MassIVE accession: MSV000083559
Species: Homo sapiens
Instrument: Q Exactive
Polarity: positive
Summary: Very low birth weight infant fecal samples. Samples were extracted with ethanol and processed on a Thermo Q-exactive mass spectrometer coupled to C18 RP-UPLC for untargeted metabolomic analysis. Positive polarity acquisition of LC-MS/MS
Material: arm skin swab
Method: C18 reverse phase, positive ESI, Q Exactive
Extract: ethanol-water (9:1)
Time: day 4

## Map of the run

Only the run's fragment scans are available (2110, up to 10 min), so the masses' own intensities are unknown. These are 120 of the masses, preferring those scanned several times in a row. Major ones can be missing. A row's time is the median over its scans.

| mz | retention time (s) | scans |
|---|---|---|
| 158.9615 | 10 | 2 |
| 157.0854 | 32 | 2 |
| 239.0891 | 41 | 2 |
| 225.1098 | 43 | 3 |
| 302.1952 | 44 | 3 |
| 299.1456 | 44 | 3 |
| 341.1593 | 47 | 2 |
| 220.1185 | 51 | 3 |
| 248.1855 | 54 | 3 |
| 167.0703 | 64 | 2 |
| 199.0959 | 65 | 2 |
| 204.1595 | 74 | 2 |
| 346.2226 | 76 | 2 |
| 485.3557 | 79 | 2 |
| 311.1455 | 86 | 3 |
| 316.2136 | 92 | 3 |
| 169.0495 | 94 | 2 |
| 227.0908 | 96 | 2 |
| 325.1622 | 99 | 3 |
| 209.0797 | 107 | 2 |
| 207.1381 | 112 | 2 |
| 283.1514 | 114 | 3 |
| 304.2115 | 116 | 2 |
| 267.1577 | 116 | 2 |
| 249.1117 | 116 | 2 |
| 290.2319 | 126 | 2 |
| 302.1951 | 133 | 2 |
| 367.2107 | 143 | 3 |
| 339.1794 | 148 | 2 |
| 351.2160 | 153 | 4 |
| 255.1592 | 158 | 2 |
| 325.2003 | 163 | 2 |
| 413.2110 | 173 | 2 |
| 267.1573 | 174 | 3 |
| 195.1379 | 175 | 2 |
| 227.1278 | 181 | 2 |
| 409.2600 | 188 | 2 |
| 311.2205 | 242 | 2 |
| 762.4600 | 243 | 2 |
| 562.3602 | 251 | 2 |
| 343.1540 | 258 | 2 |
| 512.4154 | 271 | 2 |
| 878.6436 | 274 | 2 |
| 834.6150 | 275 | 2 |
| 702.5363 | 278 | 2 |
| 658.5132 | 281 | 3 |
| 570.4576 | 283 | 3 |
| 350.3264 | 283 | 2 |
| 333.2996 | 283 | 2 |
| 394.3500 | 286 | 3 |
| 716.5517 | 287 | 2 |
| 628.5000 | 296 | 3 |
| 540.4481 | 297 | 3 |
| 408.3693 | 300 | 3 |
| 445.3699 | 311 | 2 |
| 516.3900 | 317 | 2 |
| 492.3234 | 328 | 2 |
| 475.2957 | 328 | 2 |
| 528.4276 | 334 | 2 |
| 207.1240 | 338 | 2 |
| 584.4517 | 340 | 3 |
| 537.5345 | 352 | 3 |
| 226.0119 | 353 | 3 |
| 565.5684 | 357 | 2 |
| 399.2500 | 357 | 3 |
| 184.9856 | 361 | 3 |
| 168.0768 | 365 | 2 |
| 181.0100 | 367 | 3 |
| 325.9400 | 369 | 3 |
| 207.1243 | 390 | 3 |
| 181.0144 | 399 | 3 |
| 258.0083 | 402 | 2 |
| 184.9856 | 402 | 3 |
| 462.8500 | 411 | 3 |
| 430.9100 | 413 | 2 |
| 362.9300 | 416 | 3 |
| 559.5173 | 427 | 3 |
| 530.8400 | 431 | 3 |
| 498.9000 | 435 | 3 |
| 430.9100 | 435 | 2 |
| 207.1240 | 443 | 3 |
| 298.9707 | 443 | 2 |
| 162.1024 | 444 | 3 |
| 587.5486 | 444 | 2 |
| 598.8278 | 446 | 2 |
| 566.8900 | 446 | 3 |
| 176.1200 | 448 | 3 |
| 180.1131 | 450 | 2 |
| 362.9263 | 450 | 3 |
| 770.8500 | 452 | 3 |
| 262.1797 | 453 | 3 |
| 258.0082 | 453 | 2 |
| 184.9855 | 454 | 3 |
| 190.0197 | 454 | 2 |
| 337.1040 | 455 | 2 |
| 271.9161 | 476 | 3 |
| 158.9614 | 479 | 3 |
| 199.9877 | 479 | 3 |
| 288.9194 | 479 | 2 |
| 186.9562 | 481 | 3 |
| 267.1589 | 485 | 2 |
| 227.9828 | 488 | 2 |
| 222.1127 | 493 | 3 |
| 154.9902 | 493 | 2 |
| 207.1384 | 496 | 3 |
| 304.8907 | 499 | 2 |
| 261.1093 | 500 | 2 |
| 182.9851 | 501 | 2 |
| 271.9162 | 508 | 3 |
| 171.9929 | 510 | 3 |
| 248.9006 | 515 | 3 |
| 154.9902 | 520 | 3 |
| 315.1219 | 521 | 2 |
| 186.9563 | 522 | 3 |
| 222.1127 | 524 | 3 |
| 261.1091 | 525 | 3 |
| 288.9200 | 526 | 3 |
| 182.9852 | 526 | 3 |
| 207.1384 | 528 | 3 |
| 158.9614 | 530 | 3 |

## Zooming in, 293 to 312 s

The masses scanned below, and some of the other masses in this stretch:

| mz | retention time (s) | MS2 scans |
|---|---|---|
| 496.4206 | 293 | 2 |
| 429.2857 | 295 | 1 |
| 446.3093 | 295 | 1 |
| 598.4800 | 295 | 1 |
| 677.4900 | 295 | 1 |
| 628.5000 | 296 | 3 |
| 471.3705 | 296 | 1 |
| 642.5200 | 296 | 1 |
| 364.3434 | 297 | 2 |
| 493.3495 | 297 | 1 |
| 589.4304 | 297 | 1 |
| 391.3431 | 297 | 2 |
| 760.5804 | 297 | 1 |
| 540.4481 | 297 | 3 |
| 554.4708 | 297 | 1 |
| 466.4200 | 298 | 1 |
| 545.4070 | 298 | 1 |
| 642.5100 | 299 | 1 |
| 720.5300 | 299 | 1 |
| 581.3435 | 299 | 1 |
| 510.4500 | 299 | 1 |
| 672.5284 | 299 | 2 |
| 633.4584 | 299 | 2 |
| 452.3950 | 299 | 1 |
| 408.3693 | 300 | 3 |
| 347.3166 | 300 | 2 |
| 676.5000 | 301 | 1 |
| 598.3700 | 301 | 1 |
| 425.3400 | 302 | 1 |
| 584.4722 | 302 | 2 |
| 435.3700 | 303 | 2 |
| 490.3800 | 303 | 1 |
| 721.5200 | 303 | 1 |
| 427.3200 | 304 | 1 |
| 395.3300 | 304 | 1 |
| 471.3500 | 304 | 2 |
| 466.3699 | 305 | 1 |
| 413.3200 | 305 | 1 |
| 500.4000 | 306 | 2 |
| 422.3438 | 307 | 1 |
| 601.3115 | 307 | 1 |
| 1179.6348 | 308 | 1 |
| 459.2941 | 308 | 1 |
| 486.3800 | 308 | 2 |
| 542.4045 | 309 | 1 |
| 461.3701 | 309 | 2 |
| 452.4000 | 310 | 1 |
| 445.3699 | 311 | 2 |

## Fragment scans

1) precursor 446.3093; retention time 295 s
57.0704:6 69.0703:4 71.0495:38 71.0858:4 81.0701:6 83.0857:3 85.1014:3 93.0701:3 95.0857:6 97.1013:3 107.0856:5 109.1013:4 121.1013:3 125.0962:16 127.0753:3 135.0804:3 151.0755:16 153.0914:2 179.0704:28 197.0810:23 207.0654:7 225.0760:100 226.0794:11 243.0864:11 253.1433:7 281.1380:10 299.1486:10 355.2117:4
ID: C23H44NO7+; most likely C23H40O7 as [M+NH4]+. No structure assigned. Confidence 0.81.
Peak formulas, by exact mass: 57.0704 = C4H9+; 71.0495 = C4H7O+; 81.0701 = C6H9+; 95.0857 = C7H11+; 107.0856 = C8H11+; 109.1013 = C8H13+; 151.0755 = C9H11O2+; 179.0704 = C10H11O3+; 197.0810 = C10H13O4+; 207.0654 = C11H11O4+; 225.0760 = C11H13O5+; 243.0864 = C11H15O6+

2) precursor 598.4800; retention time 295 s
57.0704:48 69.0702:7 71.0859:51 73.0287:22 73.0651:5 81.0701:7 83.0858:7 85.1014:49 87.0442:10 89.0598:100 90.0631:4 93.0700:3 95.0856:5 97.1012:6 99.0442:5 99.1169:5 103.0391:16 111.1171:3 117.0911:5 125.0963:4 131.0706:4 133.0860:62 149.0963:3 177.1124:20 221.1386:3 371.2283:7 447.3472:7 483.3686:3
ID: By mass alone: 103.0391 C4H7O3+, 99.1169 C7H15+, 97.1012 C7H13+, 95.0856 C7H11+, 89.0598 C4H9O2+, 87.0442 C4H7O2+, 85.1014 C6H13+, 83.0858 C6H11+, 81.0701 C6H9+, 73.0287 C3H5O2+, 71.0859 C5H11+, 69.0702 C5H9+, 57.0704 C4H9+. Possible markers: 89.0598 (polyethylene glycol unit).

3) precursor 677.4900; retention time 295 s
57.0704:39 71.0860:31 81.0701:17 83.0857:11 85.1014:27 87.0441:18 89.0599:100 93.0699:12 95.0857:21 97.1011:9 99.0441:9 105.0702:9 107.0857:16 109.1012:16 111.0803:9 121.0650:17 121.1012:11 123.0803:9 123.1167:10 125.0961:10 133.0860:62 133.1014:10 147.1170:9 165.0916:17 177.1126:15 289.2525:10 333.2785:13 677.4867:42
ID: By mass alone: 147.1170 C11H15+, 133.1014 C10H13+, 123.1167 C9H15+, 121.0650 C8H9O+, 109.1012 C8H13+, 107.0857 C8H11+, 105.0702 C8H9+, 97.1011 C7H13+, 95.0857 C7H11+, 93.0699 C7H9+, 89.0599 C4H9O2+, 87.0441 C4H7O2+, 85.1014 C6H13+, 83.0857 C6H11+, 81.0701 C6H9+, 71.0860 C5H11+, 57.0704 C4H9+. Possible markers: 89.0599 (polyethylene glycol unit).

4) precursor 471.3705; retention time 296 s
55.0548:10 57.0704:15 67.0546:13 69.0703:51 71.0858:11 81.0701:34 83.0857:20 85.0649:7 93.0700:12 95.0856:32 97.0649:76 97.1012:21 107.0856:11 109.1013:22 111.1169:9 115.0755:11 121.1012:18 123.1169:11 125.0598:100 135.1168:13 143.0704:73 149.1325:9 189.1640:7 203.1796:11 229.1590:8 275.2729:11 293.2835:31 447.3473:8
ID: Tentative formulas, best first: C27H51O6+, score 0.34. By mass alone: 149.1325 C11H17+, 135.1168 C10H15+, 123.1169 C9H15+, 111.1169 C8H15+, 109.1013 C8H13+, 107.0856 C8H11+, 97.1012 C7H13+, 95.0856 C7H11+, 93.0700 C7H9+, 83.0857 C6H11+, 81.0701 C6H9+, 71.0858 C5H11+, 69.0703 C5H9+, 67.0546 C5H7+, 57.0704 C4H9+, 55.0548 C4H7+.

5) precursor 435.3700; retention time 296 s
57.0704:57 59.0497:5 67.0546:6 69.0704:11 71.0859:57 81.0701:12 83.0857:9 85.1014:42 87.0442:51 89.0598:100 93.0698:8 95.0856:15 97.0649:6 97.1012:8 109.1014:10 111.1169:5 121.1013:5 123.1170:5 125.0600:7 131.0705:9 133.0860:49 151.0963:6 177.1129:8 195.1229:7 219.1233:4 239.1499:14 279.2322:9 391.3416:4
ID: [M+H]+ of C24H50O6; a weak lead is CCCCCCCCCCCCCCOCCOCCOCCOCCOCCO or something close to it. Confidence 0.51. Likely class: Organooxygen compounds.
Peak formulas, by exact mass: 57.0704 = C4H9+; 59.0497 = C3H7O+; 67.0546 = C5H7+; 69.0704 = C5H9+; 71.0859 = C5H11+; 81.0701 = C6H9+; 83.0857 = C6H11+; 85.1014 = C6H13+; 87.0442 = C4H7O2+; 93.0698 = C7H9+; 95.0856 = C7H11+; 97.0649 = C6H9O+; 97.1012 = C7H13+; 109.1014 = C8H13+; 111.1169 = C8H15+; 123.1170 = C9H15+; 125.0600 = C7H9O2+; 131.0705 = C6H11O3+; 151.0963 = C6H15O4+; 195.1229 = C8H19O5+; 219.1233 = C10H19O5+; 239.1499 = C10H23O6+; 391.3416 = C22H47O5+ (loss of C2H4O)

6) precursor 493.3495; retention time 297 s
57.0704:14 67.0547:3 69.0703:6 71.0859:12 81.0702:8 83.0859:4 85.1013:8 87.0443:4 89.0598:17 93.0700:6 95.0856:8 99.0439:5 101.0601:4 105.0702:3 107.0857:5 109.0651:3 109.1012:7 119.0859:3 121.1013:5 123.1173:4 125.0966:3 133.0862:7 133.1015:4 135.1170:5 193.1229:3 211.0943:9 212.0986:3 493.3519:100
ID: Tentative formulas, best first: C29H49O6+, score 0.21. By mass alone: 135.1170 C10H15+, 133.1015 C10H13+, 133.0862 C6H13O3+, 123.1173 C9H15+, 119.0859 C9H11+, 109.1012 C8H13+, 109.0651 C7H9O+, 107.0857 C8H11+, 105.0702 C8H9+, 101.0601 C5H9O2+, 95.0856 C7H11+, 93.0700 C7H9+, 89.0598 C4H9O2+, 87.0443 C4H7O2+, 85.1013 C6H13+, 83.0859 C6H11+, 81.0702 C6H9+, 71.0859 C5H11+, 69.0703 C5H9+, 67.0547 C5H7+, 57.0704 C4H9+. Possible markers: 133.0862 (polyethylene glycol unit), 89.0598 (polyethylene glycol unit).

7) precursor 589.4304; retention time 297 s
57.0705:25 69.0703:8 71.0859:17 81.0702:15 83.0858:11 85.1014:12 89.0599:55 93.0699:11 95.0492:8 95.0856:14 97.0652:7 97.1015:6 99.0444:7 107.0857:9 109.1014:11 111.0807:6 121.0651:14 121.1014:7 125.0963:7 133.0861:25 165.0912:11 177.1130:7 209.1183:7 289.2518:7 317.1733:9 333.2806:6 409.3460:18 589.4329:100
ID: Tentative formulas, best first: C32H61O9+, score 0.52. The first would be C32H60O9 as [M+H]+. If C32H61O9+: assigned product ions: 409.3460 C29H45O+, 317.1733 C19H25O4+, 289.2518 C20H33O+, 209.1183 C12H17O3+, 165.0912 C10H13O2+, 121.0651 C8H9O+, 111.0807 C7H11O+, 109.1014 C8H13+, 107.0857 C8H11+, 99.0444 C5H7O2+, 97.1015 C7H13+, 97.0652 C6H9O+, 95.0856 C7H11+, 95.0492 C6H7O+, 93.0699 C7H9+, 85.1014 C6H13+, 83.0858 C6H11+, 81.0702 C6H9+, 71.0859 C5H11+, 69.0703 C5H9+, 57.0705 C4H9+.

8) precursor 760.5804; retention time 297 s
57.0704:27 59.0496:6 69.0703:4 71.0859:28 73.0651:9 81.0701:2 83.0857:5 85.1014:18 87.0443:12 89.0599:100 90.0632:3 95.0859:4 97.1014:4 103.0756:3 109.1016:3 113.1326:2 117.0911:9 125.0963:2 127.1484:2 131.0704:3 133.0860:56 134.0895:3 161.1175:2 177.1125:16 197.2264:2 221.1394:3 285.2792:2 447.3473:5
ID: [M+NH4]+ of C38H78O13; a weak lead is CCCCCCCCCCCCCCOCCOCCOCCOCCOCCOCCOCCOCCOCCOCCOCCOCCO or something close to it. Confidence 0.52. Likely class: Organooxygen compounds.
Peak formulas, by exact mass: 57.0704 = C4H9+; 59.0496 = C3H7O+; 71.0859 = C5H11+; 73.0651 = C4H9O+; 83.0857 = C6H11+; 85.1014 = C6H13+; 87.0443 = C4H7O2+; 89.0599 = C4H9O2+; 97.1014 = C7H13+; 117.0911 = C6H13O2+; 133.0860 = C6H13O3+; 177.1125 = C8H17O4+

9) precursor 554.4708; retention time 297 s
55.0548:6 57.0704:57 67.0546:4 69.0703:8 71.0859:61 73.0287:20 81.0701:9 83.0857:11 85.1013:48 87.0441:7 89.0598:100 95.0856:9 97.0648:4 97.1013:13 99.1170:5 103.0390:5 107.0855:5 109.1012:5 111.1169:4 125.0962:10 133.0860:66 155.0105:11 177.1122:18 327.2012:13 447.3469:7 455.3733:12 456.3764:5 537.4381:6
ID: By mass alone: 109.1012 C8H13+, 107.0855 C8H11+, 103.0390 C4H7O3+, 97.1013 C7H13+, 95.0856 C7H11+, 89.0598 C4H9O2+, 87.0441 C4H7O2+, 85.1013 C6H13+, 83.0857 C6H11+, 81.0701 C6H9+, 73.0287 C3H5O2+, 71.0859 C5H11+, 69.0703 C5H9+, 57.0704 C4H9+, 55.0548 C4H7+. Possible markers: 89.0598 (polyethylene glycol unit).

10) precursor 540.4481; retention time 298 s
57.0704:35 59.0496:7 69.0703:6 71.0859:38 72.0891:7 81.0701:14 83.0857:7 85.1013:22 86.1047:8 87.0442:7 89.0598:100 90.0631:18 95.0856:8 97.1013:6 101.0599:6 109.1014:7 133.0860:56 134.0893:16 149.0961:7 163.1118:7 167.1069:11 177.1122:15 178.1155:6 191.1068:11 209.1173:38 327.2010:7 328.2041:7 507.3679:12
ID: C28H62NO8+; most likely C28H58O8 as [M+NH4]+. No structure assigned. This scan alone may not settle the call. Confidence 0.76.
Possible structures for C28H58O8 [M+NH4]+ (probability): CCCCCCCCCCCCCCOCCOCCOCCOCCOCCOCCOCCO: 21%; CCCCCCCCCCCCOCC(C)OCC(C)OCCOCCOCCOCCOCCO: 12%; CCCCCCCCCCCCCOCC(C)OCCOCCOCCOCCOCCOCCO: 7%; none of these: 60%
Peak formulas, by exact mass: 57.0704 = C4H9+; 59.0496 = C3H7O+; 69.0703 = C5H9+; 71.0859 = C5H11+; 81.0701 = C6H9+; 83.0857 = C6H11+; 85.1013 = C6H13+; 87.0442 = C4H7O2+; 95.0856 = C7H11+; 97.1013 = C7H13+; 101.0599 = C5H9O2+; 109.1014 = C8H13+; 149.0961 = C10H13O+; 163.1118 = C11H15O+; 167.1069 = C10H15O2+; 191.1068 = C12H15O2+; 209.1173 = C12H17O3+; 327.2010 = C14H31O8+

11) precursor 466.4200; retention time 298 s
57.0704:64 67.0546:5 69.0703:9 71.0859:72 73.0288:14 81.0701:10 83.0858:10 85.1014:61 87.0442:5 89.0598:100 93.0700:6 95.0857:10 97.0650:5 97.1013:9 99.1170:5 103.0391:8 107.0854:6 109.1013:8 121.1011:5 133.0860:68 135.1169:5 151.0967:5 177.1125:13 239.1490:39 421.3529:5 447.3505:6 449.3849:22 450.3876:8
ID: By mass alone: 109.1013 C8H13+, 107.0854 C8H11+, 103.0391 C4H7O3+, 97.1013 C7H13+, 95.0857 C7H11+, 93.0700 C7H9+, 89.0598 C4H9O2+, 85.1014 C6H13+, 83.0858 C6H11+, 81.0701 C6H9+, 73.0288 C3H5O2+, 71.0859 C5H11+, 69.0703 C5H9+, 67.0546 C5H7+, 57.0704 C4H9+. Possible markers: 89.0598 (polyethylene glycol unit).

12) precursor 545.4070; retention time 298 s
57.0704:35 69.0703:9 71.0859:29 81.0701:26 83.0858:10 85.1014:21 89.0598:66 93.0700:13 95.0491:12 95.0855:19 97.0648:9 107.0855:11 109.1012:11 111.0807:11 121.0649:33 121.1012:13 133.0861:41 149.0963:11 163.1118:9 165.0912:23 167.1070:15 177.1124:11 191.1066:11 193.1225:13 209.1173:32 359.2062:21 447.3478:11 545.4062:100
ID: Comes out with scan 10, and together they fit one molecule, C28H58O8, as [M+NH4]+ there and [M+Na]+ here. From this scan alone: Tentative formulas, best first: C30H57O8+, score 0.19. By mass alone: 149.0963 C10H13O+, 111.0807 C7H11O+, 109.1012 C8H13+, 107.0855 C8H11+, 95.0855 C7H11+, 93.0700 C7H9+, 89.0598 C4H9O2+, 85.1014 C6H13+, 83.0858 C6H11+, 81.0701 C6H9+, 71.0859 C5H11+, 69.0703 C5H9+, 57.0704 C4H9+. Possible markers: 89.0598 (polyethylene glycol unit).

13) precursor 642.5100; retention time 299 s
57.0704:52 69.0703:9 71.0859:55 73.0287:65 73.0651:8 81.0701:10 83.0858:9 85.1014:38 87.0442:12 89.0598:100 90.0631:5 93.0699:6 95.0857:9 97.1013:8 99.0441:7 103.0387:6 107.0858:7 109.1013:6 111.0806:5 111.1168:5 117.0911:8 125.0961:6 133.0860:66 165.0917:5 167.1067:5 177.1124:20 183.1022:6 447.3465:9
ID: Ion formula probably C40H68NO5+. Confidence 0.56.
Peak formulas, by exact mass: 57.0704 = C4H9+; 69.0703 = C5H9+; 71.0859 = C5H11+; 73.0287 = C3H5O2+; 73.0651 = C4H9O+; 81.0701 = C6H9+; 83.0858 = C6H11+; 85.1014 = C6H13+; 87.0442 = C4H7O2+; 93.0699 = C7H9+; 95.0857 = C7H11+; 97.1013 = C7H13+; 99.0441 = C5H7O2+; 103.0387 = C4H7O3+; 107.0858 = C8H11+; 109.1013 = C8H13+; 111.0806 = C7H11O+; 111.1168 = C8H15+; 117.0911 = C6H13O2+; 165.0917 = C10H13O2+; 167.1067 = C10H15O2+; 183.1022 = C10H15O3+; 447.3465 = C28H47O4+

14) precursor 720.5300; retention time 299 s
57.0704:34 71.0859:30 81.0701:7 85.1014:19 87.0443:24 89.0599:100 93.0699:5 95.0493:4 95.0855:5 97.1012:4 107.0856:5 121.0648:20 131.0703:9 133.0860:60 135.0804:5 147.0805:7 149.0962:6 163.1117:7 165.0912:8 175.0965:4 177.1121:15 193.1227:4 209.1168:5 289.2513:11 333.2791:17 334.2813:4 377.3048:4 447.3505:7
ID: Ion formula probably C38H74NO11+. Confidence 0.55.
Possible structures for C38H70O11 [M+NH4]+ (probability): CCCCCCCCCCCCc1ccc(OCCOCCOCCOCCOCCOCCOCCOCCOCCOCCO)cc1 (in silico): 22%; none of these: 78%
Peak formulas, by exact mass: 57.0704 = C4H9+; 71.0859 = C5H11+; 81.0701 = C6H9+; 85.1014 = C6H13+; 87.0443 = C4H7O2+; 93.0699 = C7H9+; 95.0493 = C6H7O+; 95.0855 = C7H11+; 97.1012 = C7H13+; 107.0856 = C8H11+; 121.0648 = C8H9O+; 131.0703 = C6H11O3+; 147.0805 = C10H11O+; 149.0962 = C10H13O+; 163.1117 = C11H15O+; 165.0912 = C10H13O2+; 175.0965 = C8H15O4+; 193.1227 = C12H17O2+; 209.1168 = C12H17O3+; 289.2513 = C20H33O+; 333.2791 = C22H37O2+

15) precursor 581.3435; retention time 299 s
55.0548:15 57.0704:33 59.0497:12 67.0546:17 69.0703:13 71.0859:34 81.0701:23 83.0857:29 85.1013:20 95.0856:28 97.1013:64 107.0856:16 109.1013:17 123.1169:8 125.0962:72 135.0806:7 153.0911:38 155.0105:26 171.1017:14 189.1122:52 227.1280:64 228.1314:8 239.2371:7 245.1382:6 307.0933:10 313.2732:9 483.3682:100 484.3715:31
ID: Probably PA 25:1;O2, C28H53O10P, as [M+H]+. Confidence 0.85.
Peak formulas, by exact mass: 55.0548 = C4H7+; 57.0704 = C4H9+; 59.0497 = C3H7O+; 67.0546 = C5H7+; 69.0703 = C5H9+; 71.0859 = C5H11+; 81.0701 = C6H9+; 83.0857 = C6H11+; 85.1013 = C6H13+; 95.0856 = C7H11+; 97.1013 = C7H13+; 107.0856 = C8H11+; 109.1013 = C8H13+; 123.1169 = C9H15+; 153.0911 = C9H13O2+; 155.0105 = C3H8O5P+; 171.1017 = C9H15O3+; 189.1122 = C9H17O4+; 227.1280 = C12H19O4+; 239.2371 = C16H31O+; 245.1382 = C12H21O5+; 307.0933 = C12H20O7P+; 313.2732 = C19H37O3+; 483.3682 = C28H51O6+ (loss of H3PO4)

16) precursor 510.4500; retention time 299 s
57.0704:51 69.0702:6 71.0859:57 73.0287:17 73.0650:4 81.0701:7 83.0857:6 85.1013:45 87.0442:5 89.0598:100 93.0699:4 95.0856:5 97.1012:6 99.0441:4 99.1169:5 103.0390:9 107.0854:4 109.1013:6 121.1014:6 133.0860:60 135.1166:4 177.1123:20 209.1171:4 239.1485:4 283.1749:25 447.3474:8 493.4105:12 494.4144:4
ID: By mass alone: 109.1013 C8H13+, 103.0390 C4H7O3+, 99.1169 C7H15+, 97.1012 C7H13+, 95.0856 C7H11+, 89.0598 C4H9O2+, 87.0442 C4H7O2+, 85.1013 C6H13+, 83.0857 C6H11+, 81.0701 C6H9+, 73.0287 C3H5O2+, 71.0859 C5H11+, 69.0702 C5H9+, 57.0704 C4H9+. Possible markers: 89.0598 (polyethylene glycol unit).

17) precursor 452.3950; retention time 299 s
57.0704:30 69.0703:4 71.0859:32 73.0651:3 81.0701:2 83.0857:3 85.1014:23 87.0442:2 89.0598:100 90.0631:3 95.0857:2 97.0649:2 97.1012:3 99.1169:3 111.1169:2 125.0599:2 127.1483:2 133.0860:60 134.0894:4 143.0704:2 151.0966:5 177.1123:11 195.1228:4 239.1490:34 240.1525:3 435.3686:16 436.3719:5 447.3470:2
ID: Appears at about the same time as scan 5, and together they fit one molecule, C24H50O6, as [M+H]+ there and [M+NH4]+ here. [M+NH4]+ of C24H50O6; a weak lead is CCCCCCCCCCCCCCOCCOCCOCCOCCOCCO or something close to it. Confidence 0.55. Likely class: Organooxygen compounds.
Peak formulas, by exact mass: 57.0704 = C4H9+; 71.0859 = C5H11+; 85.1014 = C6H13+; 151.0966 = C6H15O4+; 195.1228 = C8H19O5+; 239.1490 = C10H23O6+; 435.3686 = C24H51O6+ (loss of NH3)

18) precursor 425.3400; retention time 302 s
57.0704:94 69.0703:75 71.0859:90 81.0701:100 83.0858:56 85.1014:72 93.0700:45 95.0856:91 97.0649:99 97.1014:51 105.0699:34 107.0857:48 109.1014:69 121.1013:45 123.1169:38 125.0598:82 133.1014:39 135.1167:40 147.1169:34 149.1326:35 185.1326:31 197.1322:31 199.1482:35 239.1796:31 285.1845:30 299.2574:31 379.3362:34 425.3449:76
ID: Tentative formulas, best first: C29H45O2+, score 0.85. If C29H45O2+: peaks explained: 379.3362 C28H43+, 285.1845 C19H25O2+, 239.1796 C18H23+, 199.1482 C15H19+, 197.1322 C15H17+, 185.1326 C14H17+, 149.1326 C11H17+, 147.1169 C11H15+, 135.1167 C10H15+, 133.1014 C10H13+, 125.0598 C7H9O2+, 123.1169 C9H15+, 109.1014 C8H13+, 107.0857 C8H11+, 105.0699 C8H9+, 97.1014 C7H13+, 97.0649 C6H9O+, 95.0856 C7H11+, 93.0700 C7H9+, 85.1014 C6H13+, 83.0858 C6H11+, 81.0701 C6H9+, 71.0859 C5H11+, 69.0703 C5H9+, 57.0704 C4H9+. Mass differences fit CH2O2 to 379.3362.

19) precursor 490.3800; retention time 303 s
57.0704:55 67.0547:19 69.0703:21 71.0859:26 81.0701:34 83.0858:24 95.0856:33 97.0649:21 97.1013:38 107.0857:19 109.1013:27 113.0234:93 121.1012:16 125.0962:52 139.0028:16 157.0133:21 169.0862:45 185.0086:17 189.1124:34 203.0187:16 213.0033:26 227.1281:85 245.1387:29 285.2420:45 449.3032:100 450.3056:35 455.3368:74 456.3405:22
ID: By mass alone: 113.0234 C5H5O3+, 109.1013 C8H13+, 107.0857 C8H11+, 97.1013 C7H13+, 95.0856 C7H11+, 83.0858 C6H11+, 81.0701 C6H9+, 71.0859 C5H11+, 69.0703 C5H9+, 67.0547 C5H7+, 57.0704 C4H9+.

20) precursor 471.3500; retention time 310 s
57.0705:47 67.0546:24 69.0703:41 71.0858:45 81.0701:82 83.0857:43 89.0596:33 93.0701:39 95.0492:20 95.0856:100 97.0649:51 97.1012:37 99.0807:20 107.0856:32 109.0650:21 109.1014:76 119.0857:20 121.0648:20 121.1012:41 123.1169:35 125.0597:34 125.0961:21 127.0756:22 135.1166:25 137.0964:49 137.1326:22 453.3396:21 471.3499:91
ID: Ion formula probably C30H47O4+. This scan alone may not settle the call. Confidence 0.73.
Peak formulas, by exact mass: 57.0705 = C4H9+; 67.0546 = C5H7+; 69.0703 = C5H9+; 71.0858 = C5H11+; 81.0701 = C6H9+; 83.0857 = C6H11+; 93.0701 = C7H9+; 95.0492 = C6H7O+; 95.0856 = C7H11+; 97.0649 = C6H9O+; 97.1012 = C7H13+; 99.0807 = C6H11O+; 107.0856 = C8H11+; 109.0650 = C7H9O+; 109.1014 = C8H13+; 119.0857 = C9H11+; 121.0648 = C8H9O+; 123.1169 = C9H15+; 125.0597 = C7H9O2+; 127.0756 = C7H11O2+; 135.1166 = C10H15+; 137.0964 = C9H13O+; 137.1326 = C10H17+; 471.3499 = C30H47O4+ (precursor)

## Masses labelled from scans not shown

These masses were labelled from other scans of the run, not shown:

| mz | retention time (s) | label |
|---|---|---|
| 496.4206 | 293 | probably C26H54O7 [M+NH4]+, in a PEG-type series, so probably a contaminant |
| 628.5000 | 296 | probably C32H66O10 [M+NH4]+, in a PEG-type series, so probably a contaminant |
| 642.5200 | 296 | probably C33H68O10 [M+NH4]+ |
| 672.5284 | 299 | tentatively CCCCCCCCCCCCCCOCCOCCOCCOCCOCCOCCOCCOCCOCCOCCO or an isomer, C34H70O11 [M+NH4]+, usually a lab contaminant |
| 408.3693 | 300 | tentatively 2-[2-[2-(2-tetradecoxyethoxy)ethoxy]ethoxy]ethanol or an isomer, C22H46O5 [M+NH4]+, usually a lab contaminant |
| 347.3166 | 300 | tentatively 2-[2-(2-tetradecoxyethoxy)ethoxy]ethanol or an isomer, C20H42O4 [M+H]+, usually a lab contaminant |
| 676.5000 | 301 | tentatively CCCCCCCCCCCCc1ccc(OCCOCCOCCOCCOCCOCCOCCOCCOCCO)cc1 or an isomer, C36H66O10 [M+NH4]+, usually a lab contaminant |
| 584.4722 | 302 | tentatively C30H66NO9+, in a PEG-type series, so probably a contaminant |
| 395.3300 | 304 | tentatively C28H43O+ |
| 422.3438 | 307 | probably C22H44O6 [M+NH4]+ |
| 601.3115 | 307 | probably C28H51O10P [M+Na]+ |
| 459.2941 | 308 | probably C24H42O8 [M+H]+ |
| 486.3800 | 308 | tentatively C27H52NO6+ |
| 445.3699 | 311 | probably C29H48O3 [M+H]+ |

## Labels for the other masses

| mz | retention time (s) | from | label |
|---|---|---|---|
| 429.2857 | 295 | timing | probably [M+H]+ of the molecule that gives 446.3093 (C23H40O7) |
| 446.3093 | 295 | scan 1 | probably C23H40O7 [M+NH4]+ |
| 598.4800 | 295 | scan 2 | not assigned |
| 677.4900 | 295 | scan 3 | not assigned |
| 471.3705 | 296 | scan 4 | not assigned |
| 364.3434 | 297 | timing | probably [M+NH4]+ of the molecule that gives 347.3166 (tentatively 2-[2-(2-tetradecoxyethoxy)ethoxy]ethanol or an isomer), usually a lab contaminant |
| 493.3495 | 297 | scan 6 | not assigned |
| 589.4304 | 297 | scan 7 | not assigned |
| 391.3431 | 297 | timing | probably [M+H]+ of the molecule that gives 408.3693 (C22H46O5), usually a lab contaminant |
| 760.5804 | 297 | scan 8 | tentatively CCCCCCCCCCCCCCOCCOCCOCCOCCOCCOCCOCCOCCOCCOCCOCCOCCO or an isomer, C38H78O13 [M+NH4]+, usually a lab contaminant |
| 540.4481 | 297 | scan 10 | probably C28H58O8 [M+NH4]+, in a PEG-type series, so probably a contaminant |
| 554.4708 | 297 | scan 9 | not assigned |
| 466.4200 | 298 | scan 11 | not assigned |
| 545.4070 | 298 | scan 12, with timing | probably [M+Na]+ of the molecule that gives 540.4481 (C28H58O8), in a PEG-type series, so probably a contaminant |
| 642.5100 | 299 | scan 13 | tentatively C40H68NO5+ |
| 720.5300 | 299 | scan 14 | tentatively C38H74NO11+ |
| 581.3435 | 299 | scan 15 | likely PA 25:1;O2, C28H53O10P [M+H]+ |
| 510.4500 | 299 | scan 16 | not assigned |
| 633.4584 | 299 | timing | probably [M+Na]+ of the molecule that gives 628.5000 (C32H66O10), in a PEG-type series, so probably a contaminant |
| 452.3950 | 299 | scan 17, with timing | probably [M+NH4]+ of the molecule that gives 435.3700 (tentatively CCCCCCCCCCCCCCOCCOCCOCCOCCOCCO or an isomer), usually a lab contaminant |
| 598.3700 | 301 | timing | probably [M+NH4]+ of the molecule that gives 581.3435 (likely PA 25:1;O2) |
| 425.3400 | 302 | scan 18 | not assigned |
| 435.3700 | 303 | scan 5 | tentatively CCCCCCCCCCCCCCOCCOCCOCCOCCOCCO or an isomer, C24H50O6 [M+H]+, usually a lab contaminant |
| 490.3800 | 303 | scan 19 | not assigned |
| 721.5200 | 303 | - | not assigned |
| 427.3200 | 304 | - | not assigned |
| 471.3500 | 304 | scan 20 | tentatively C30H47O4+ |
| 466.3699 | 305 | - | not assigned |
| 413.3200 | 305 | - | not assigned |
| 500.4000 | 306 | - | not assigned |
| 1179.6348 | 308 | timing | probably [2M+Na]+ of the molecule that gives 601.3115 (C28H51O10P) |
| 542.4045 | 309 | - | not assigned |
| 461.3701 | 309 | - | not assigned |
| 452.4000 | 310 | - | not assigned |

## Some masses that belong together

- At 295 s, 2 masses probably come from one molecule, C23H40O7: 446.3093 [M+NH4]+ and 429.2857 [M+H]+.
- At 296 s, 2 masses probably come from one molecule, C32H66O10, in a PEG-type series, so probably a contaminant: 628.5000 [M+NH4]+ and 633.4584 [M+Na]+.
- At 297 s, 2 masses probably come from one molecule, C28H58O8, in a PEG-type series, so probably a contaminant: 540.4481 [M+NH4]+ and 545.4070 [M+Na]+.
- At 299 s, 2 masses probably come from one molecule, likely PA 25:1;O2 (C28H53O10P): 581.3435 [M+H]+ and 598.3700 [M+NH4]+.
- At 300 s, 2 masses probably come from one molecule, tentatively 2-[2-[2-(2-tetradecoxyethoxy)ethoxy]ethoxy]ethanol or an isomer (C22H46O5), usually a lab contaminant: 408.3693 [M+NH4]+ and 391.3431 [M+H]+.
- At 300 s, 2 masses probably come from one molecule, tentatively 2-[2-(2-tetradecoxyethoxy)ethoxy]ethanol or an isomer (C20H42O4), usually a lab contaminant: 347.3166 [M+H]+ and 364.3434 [M+NH4]+.
- At 303 s, 2 masses probably come from one molecule, tentatively CCCCCCCCCCCCCCOCCOCCOCCOCCOCCO or an isomer (C24H50O6), usually a lab contaminant: 435.3700 [M+H]+ and 452.3950 [M+NH4]+.
- At 307 s, 2 masses probably come from one molecule, C28H51O10P: 601.3115 [M+Na]+ and 1179.6348 [2M+Na]+.